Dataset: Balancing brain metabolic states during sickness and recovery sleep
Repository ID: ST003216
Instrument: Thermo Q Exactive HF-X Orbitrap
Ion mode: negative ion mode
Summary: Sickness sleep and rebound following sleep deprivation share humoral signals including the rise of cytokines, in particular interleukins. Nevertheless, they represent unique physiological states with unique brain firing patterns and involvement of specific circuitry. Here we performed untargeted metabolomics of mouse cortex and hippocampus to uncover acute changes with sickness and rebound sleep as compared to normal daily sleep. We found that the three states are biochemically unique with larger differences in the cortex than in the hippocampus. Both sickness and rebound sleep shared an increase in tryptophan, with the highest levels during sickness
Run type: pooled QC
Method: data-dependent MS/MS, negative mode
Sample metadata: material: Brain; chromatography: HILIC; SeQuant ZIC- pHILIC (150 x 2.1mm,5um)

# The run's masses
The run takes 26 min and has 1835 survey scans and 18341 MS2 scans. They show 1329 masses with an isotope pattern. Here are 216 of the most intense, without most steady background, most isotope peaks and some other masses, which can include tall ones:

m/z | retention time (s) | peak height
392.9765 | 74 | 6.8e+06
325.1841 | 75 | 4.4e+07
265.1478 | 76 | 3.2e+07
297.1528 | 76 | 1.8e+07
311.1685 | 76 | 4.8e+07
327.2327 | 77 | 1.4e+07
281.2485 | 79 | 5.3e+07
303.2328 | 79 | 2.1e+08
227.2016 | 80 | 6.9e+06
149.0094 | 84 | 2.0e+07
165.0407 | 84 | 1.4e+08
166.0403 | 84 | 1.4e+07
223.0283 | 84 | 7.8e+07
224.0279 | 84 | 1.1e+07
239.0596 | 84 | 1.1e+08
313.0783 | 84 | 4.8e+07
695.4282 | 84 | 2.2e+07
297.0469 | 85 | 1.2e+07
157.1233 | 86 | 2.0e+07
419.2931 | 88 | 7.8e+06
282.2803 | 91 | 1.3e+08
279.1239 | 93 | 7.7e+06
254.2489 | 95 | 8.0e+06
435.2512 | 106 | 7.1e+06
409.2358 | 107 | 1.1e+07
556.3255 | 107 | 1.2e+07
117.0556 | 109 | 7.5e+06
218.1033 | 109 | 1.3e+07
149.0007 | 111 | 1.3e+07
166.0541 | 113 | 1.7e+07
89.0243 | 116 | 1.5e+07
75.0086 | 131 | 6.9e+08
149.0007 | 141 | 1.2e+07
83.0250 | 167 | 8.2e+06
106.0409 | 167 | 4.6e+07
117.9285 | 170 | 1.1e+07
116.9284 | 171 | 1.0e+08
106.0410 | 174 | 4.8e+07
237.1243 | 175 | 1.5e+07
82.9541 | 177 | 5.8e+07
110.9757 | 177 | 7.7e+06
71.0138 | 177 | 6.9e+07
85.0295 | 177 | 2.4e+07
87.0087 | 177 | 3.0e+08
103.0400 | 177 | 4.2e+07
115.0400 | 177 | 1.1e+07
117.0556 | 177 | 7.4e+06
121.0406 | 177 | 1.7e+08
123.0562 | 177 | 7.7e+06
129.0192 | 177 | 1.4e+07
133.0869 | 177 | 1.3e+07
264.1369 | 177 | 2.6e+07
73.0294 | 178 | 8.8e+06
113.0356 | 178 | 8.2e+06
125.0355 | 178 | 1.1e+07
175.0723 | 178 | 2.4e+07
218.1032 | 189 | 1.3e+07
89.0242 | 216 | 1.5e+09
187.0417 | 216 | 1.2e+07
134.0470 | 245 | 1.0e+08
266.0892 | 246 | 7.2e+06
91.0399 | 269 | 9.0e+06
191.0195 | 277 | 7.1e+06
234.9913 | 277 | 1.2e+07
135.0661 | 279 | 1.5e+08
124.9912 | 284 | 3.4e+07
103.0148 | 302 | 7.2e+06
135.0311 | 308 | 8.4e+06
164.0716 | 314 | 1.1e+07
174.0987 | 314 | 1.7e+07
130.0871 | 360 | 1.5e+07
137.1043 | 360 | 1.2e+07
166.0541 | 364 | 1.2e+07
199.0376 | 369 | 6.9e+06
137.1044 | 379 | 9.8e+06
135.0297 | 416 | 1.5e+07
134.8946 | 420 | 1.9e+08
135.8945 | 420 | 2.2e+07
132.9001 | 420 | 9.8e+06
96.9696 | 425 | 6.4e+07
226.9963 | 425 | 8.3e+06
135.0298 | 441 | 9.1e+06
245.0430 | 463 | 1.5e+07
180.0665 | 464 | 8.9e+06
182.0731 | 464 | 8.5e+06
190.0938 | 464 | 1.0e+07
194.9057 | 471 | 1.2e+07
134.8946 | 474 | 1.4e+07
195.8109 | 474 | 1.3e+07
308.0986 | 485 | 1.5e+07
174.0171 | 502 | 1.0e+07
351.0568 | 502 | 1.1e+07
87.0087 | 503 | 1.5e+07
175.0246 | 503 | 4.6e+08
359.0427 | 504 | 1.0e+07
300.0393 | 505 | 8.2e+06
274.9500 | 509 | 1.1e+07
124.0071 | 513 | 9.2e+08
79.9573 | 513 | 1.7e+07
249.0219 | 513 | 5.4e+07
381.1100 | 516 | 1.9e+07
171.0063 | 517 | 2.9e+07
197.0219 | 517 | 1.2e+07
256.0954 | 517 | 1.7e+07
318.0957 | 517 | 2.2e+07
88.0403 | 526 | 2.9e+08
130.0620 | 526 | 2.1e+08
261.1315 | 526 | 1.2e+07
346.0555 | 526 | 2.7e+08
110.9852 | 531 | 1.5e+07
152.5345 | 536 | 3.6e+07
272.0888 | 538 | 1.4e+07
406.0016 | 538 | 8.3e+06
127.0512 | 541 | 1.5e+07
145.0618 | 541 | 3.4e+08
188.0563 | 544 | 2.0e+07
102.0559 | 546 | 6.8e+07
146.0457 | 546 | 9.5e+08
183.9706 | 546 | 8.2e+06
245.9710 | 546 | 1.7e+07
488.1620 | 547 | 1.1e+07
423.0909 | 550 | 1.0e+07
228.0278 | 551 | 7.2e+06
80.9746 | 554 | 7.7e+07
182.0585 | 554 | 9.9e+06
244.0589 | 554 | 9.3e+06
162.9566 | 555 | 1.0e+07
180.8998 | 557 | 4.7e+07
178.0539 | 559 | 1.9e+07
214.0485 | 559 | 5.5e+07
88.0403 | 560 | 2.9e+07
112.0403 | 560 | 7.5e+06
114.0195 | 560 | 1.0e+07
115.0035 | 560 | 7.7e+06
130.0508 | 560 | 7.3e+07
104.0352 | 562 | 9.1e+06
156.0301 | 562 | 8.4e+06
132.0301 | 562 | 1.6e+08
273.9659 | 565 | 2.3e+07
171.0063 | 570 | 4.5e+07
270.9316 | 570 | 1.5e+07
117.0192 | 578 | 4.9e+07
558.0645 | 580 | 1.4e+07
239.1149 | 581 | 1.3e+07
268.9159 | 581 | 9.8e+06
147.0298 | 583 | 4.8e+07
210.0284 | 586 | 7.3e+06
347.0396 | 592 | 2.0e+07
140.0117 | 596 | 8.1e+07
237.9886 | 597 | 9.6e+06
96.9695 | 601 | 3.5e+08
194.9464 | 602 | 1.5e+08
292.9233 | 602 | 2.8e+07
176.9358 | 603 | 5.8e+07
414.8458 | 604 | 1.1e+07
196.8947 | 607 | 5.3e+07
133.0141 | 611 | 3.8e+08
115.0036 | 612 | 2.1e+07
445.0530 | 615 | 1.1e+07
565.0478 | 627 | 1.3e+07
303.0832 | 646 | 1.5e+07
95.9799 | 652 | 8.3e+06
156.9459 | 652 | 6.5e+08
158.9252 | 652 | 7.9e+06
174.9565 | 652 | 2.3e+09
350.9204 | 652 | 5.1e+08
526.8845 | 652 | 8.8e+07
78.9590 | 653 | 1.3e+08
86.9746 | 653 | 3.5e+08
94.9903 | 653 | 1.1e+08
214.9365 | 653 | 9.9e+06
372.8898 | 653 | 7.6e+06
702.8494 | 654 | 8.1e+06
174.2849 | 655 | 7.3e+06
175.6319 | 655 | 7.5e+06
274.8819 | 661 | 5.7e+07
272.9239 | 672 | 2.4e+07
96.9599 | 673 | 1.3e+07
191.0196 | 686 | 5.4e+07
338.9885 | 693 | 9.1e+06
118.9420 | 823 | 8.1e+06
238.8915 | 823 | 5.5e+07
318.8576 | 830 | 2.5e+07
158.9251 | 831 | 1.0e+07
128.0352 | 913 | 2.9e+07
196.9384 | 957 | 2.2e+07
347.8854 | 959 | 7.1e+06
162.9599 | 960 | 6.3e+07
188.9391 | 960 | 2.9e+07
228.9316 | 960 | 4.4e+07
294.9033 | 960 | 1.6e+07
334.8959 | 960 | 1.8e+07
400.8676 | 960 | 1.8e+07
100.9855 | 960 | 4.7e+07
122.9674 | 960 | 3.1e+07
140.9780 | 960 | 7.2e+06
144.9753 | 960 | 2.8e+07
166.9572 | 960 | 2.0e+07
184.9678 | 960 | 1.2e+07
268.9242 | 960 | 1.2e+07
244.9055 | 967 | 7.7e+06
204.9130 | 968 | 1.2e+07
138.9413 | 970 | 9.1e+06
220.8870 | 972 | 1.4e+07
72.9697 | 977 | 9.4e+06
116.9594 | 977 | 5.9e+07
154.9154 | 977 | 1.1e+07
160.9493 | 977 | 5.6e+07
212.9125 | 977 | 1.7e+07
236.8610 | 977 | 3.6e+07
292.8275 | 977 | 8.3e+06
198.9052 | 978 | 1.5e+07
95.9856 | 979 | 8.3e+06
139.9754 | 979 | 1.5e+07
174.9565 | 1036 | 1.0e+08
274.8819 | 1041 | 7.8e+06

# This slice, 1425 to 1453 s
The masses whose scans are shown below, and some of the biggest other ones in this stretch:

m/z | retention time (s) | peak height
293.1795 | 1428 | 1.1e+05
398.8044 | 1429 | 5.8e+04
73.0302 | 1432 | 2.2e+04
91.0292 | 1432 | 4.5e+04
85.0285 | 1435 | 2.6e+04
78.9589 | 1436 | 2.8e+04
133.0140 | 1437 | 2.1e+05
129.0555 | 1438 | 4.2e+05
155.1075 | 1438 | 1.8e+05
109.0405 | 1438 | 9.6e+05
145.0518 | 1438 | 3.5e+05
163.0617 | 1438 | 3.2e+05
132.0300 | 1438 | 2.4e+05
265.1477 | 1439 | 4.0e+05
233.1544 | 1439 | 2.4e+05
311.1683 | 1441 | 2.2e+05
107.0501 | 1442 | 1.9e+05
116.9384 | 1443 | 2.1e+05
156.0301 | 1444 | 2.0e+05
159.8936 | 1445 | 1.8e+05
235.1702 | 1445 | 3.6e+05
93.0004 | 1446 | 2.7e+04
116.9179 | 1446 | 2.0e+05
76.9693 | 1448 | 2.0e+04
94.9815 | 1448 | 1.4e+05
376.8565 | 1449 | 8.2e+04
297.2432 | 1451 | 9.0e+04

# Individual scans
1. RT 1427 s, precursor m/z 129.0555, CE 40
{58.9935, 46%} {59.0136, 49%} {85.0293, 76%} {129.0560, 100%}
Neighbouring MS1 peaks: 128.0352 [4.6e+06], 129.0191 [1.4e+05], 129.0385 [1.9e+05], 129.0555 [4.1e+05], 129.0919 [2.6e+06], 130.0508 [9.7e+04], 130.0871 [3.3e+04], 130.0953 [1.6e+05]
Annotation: The ion is C6H9O3-.
Annotated peaks: 59.0136 C2H3O2- (C4H6O lost) | 85.0293 C4H5O2- (C2H4O lost) | 129.0560 C6H9O3- precursor

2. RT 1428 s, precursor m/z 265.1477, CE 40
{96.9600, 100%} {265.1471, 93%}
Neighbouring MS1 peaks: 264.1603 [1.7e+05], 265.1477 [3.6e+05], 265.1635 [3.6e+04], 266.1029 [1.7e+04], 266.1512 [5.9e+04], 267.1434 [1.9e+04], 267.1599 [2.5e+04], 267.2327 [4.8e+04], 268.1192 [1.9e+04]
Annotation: Likely formula C12H26O4S ([M-H]-, ion C12H25O4S-).
Annotated peaks: 96.9600 HO4S- | 265.1471 C12H25O4S- precursor

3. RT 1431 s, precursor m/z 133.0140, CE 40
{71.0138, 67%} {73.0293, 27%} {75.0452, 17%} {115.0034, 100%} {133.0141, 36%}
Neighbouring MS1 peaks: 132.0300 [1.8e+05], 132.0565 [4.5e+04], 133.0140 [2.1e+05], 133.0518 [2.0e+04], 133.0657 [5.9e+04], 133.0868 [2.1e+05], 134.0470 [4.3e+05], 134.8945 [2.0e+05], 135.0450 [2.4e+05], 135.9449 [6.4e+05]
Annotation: The ion is C4H5O5-.
Annotated peaks: 71.0138 C3H3O2- (CH2O3 lost) | 115.0034 C4H3O4- (H2O lost) | 133.0141 C4H5O5- precursor

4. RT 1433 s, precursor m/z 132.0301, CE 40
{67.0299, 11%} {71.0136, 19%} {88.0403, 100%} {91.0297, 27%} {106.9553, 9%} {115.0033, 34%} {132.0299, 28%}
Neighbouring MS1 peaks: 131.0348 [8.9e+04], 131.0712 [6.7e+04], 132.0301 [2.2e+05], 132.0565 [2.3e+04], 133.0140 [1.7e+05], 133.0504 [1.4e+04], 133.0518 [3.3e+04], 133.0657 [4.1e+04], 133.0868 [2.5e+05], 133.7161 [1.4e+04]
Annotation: The ion is C4H6NO4-. Likely class: Carboxylic acids and derivatives.
Annotated peaks: 71.0136 C3H3O2- (CH3NO2 lost) | 88.0403 C3H6NO2- (CO2 lost) | 115.0033 C4H3O4- (NH3 lost) | 132.0299 C4H6NO4- precursor

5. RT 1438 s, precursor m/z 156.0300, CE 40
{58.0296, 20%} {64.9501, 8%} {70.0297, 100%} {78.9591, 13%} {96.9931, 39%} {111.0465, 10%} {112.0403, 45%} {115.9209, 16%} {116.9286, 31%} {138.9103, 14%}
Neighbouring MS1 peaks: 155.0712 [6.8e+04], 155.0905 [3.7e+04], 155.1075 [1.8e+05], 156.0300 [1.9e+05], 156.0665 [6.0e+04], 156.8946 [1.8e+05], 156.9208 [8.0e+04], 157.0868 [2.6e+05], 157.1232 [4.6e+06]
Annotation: The ion is C6H6NO4-.
Annotated peaks: 58.0296 C2H4NO- (C4H2O3 lost) | 70.0297 C3H4NO- (C3H2O3 lost) | 96.9931 C4HO3- (C2H5NO lost) | 112.0403 C5H6NO2- (CO2 lost)

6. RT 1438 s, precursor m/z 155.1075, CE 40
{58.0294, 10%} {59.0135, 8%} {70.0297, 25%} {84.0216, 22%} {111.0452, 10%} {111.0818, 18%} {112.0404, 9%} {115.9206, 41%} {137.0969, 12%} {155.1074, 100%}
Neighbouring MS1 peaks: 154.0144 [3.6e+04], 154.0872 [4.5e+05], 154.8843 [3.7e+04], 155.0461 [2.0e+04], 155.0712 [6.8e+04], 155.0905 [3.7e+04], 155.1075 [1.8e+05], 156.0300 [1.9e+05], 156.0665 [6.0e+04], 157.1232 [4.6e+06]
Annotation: Likely formula C9H16O2 ([M-H]-, ion C9H15O2-). The spectrum may be mixed.

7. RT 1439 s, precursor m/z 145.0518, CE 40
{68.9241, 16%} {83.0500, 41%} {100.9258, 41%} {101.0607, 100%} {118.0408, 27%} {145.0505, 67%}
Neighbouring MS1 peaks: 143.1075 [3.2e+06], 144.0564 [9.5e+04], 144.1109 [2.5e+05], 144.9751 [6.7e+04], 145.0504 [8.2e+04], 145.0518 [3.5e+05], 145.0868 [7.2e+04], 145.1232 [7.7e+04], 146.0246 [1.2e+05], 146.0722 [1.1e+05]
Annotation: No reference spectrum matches. No confident formula. Losses from the precursor: HCN to 118.0408. Low-mass fragments fit 118.0408 C6H4N3-, 101.0607 C5H9O2-, 83.0500 C5H7O-.

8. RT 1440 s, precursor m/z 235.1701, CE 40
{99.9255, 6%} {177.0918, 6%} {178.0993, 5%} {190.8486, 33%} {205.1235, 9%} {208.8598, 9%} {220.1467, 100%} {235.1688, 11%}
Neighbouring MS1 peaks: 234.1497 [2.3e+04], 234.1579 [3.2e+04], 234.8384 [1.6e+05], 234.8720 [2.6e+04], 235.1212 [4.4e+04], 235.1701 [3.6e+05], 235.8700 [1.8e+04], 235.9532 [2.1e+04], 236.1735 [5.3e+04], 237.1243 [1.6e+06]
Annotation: Likely formula C15H24O2 ([M-H]-, ion C15H23O2-).
Annotated peaks: 177.0918 C11H13O2- (C4H10 lost) | 205.1235 C13H17O2- (C2H6 lost) | 220.1467 C14H20O2-• | 235.1688 C15H23O2- precursor
Chance of each structure for C15H24O2 [M-H]-: 2,6-di-tert-butyl-4-methoxyphenol, COc1cc(C(C)(C)C)c(O)c(C(C)(C)C)c1 (0.31) | 2,5-Di-tert-butyl-4-methoxyphenol, COc1cc(C(C)(C)C)c(O)cc1C(C)(C)C (0.16) | none of these (0.53)

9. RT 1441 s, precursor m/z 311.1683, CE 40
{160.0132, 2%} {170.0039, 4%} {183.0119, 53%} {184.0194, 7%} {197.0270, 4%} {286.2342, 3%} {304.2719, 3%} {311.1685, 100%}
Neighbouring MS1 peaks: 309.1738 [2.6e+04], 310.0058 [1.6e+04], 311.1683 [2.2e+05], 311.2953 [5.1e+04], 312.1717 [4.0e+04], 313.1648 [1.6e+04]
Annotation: Likely formula C17H28O3S ([M-H]-, ion C17H27O3S-).
Annotated peaks: 183.0119 C8H7O3S- | 184.0194 C8H8O3S-• | 197.0270 C9H9O3S- | 311.1685 C17H27O3S- precursor
Chance of each structure for C17H28O3S [M-H]-: 4-undecan-3-ylbenzenesulfonic acid, CCCCCCCCC(CC)c1ccc(S(=O)(=O)O)cc1 (0.13) | 4-undecan-6-ylbenzenesulfonic acid, CCCCCC(CCCCC)c1ccc(S(=O)(=O)O)cc1 (0.11) | C11-LAS, CCCCCCC(CCCC)c1ccc(S(=O)(=O)O)cc1 (0.07) | 4-undecan-2-ylbenzenesulfonic acid, CCCCCCCCCC(C)c1ccc(S(=O)(=O)O)cc1 (0.07) | none of these (0.62)

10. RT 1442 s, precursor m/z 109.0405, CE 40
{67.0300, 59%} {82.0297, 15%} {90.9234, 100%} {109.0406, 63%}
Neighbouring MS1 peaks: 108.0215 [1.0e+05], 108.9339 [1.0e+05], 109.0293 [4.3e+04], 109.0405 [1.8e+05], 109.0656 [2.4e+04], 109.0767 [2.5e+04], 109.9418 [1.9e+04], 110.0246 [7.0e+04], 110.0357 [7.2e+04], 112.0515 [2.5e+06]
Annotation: Likely formula C5H6N2O ([M-H]-, ion C5H5N2O-). The spectrum may be mixed.

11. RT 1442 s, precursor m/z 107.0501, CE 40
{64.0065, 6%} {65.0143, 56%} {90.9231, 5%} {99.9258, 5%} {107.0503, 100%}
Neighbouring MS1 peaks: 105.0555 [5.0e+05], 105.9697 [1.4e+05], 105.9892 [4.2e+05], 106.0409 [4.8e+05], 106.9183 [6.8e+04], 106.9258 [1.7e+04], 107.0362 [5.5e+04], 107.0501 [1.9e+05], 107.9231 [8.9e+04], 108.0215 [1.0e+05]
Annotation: The ion is C7H7O-. May be an in-source fragment.

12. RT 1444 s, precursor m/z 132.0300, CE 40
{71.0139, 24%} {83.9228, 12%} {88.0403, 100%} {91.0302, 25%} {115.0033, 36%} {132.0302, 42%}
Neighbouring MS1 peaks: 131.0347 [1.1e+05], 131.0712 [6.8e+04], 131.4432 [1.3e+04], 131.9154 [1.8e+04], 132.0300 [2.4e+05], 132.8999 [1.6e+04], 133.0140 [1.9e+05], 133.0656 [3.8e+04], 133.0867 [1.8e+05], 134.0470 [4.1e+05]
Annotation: The ion is C4H6NO4-.
Annotated peaks: 71.0139 C3H3O2- (CH3NO2 lost) | 88.0403 C3H6NO2- (CO2 lost) | 115.0033 C4H3O4- (NH3 lost) | 132.0302 C4H6NO4- precursor

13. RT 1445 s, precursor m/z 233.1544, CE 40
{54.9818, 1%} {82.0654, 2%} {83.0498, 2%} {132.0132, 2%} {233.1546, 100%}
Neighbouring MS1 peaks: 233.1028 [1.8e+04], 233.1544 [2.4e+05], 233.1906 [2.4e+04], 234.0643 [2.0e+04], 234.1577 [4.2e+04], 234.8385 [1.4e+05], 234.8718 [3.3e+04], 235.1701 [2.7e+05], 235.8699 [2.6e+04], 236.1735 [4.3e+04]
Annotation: The ion is C15H21O2-.

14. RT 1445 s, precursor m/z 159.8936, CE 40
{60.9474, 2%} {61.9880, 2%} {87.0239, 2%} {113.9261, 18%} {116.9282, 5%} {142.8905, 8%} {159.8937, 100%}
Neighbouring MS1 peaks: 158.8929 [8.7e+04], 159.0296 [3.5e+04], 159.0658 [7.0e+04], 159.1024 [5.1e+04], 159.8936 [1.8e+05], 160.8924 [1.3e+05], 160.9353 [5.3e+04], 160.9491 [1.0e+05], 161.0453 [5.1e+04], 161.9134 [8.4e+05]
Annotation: Reads as inorganic or metal-containing ion.

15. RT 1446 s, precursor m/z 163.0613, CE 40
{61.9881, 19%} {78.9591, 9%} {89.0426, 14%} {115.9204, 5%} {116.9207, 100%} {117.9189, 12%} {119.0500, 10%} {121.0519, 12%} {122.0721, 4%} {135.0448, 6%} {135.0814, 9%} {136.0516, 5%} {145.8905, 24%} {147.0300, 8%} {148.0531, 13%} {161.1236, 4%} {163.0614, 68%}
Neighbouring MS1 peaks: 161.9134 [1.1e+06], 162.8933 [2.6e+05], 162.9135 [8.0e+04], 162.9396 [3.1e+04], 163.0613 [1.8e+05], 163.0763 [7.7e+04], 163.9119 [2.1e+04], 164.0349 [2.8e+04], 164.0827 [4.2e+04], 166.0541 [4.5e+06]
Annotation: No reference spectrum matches. No confident formula. Low-mass fragments fit 147.0300 C5H7O5-, 121.0519 C5H5N4-. The spectrum may be mixed.

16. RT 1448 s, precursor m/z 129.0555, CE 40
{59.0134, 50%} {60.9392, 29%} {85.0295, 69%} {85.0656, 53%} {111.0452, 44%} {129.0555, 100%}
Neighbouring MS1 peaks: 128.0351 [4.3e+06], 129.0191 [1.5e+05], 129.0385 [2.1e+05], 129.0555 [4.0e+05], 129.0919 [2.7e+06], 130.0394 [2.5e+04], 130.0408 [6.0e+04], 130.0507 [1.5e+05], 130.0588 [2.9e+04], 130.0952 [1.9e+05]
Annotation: The ion is C6H9O3-.
Annotated peaks: 59.0134 C2H3O2- (C4H6O lost) | 85.0295 C4H5O2- (C2H4O lost) | 85.0656 C5H9O- (CO2 lost) | 111.0452 C6H7O2- (H2O lost) | 129.0555 C6H9O3- precursor

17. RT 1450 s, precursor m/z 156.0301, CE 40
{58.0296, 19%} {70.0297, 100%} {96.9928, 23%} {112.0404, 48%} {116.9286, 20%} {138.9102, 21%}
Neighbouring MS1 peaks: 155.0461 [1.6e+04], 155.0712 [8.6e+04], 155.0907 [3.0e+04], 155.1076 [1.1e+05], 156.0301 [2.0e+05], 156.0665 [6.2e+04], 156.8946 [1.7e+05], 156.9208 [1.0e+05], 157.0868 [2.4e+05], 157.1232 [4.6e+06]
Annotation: The ion is C6H6NO4-.
Annotated peaks: 58.0296 C2H4NO- (C4H2O3 lost) | 70.0297 C3H4NO- (C3H2O3 lost) | 96.9928 C4HO3- (C2H5NO lost) | 112.0404 C5H6NO2- (CO2 lost)

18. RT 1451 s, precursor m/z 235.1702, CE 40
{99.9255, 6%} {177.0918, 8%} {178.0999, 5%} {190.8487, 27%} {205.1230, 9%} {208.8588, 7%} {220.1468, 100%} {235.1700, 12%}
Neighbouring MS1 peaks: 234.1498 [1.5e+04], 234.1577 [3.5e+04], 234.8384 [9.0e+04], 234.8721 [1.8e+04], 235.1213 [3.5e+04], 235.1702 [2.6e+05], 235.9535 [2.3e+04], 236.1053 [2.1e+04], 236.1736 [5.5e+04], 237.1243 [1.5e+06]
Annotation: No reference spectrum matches. Candidate ion formulas, none certain: C15H23O2- 0.73. If right, neutral C15H24O2, [M-H]-. Assuming C15H23O2-: fragment formulas: 205.1230 C13H17O2-, 177.0918 C11H13O2-.

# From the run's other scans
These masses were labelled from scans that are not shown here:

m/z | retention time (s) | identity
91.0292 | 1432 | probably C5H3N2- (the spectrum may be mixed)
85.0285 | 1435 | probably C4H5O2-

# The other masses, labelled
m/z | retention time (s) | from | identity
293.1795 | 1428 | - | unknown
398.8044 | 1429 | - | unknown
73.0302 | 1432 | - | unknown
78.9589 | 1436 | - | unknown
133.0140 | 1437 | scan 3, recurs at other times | C4H5O5- (perhaps background, or a peak's tail)
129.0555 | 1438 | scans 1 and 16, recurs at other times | C6H9O3- (perhaps background, or a peak's tail)
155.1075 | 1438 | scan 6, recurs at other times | probably C9H16O2 [M-H]- (the spectrum may be mixed) (perhaps background, or a peak's tail)
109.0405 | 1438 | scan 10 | probably C5H6N2O [M-H]- (the spectrum may be mixed)
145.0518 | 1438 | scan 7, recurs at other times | unknown (perhaps background, or a peak's tail)
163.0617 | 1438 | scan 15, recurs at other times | unknown (perhaps background, or a peak's tail)
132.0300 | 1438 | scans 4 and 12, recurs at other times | C4H6NO4- (perhaps background, or a peak's tail)
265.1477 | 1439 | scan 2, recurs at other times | probably C12H26O4S [M-H]- (perhaps background, or a peak's tail)
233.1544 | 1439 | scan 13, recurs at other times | probably C15H21O2- (perhaps background, or a peak's tail)
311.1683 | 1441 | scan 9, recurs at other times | probably C17H28O3S [M-H]- (perhaps background, or a peak's tail)
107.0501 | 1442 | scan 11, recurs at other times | probably C7H7O- (perhaps background, or a peak's tail)
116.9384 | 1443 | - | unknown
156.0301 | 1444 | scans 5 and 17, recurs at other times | C6H6NO4- (perhaps background, or a peak's tail)
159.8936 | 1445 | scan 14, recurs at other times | probably an inorganic or metal-containing ion (perhaps background, or a peak's tail)
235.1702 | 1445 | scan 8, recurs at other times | probably C15H24O2 [M-H]- (perhaps background, or a peak's tail)
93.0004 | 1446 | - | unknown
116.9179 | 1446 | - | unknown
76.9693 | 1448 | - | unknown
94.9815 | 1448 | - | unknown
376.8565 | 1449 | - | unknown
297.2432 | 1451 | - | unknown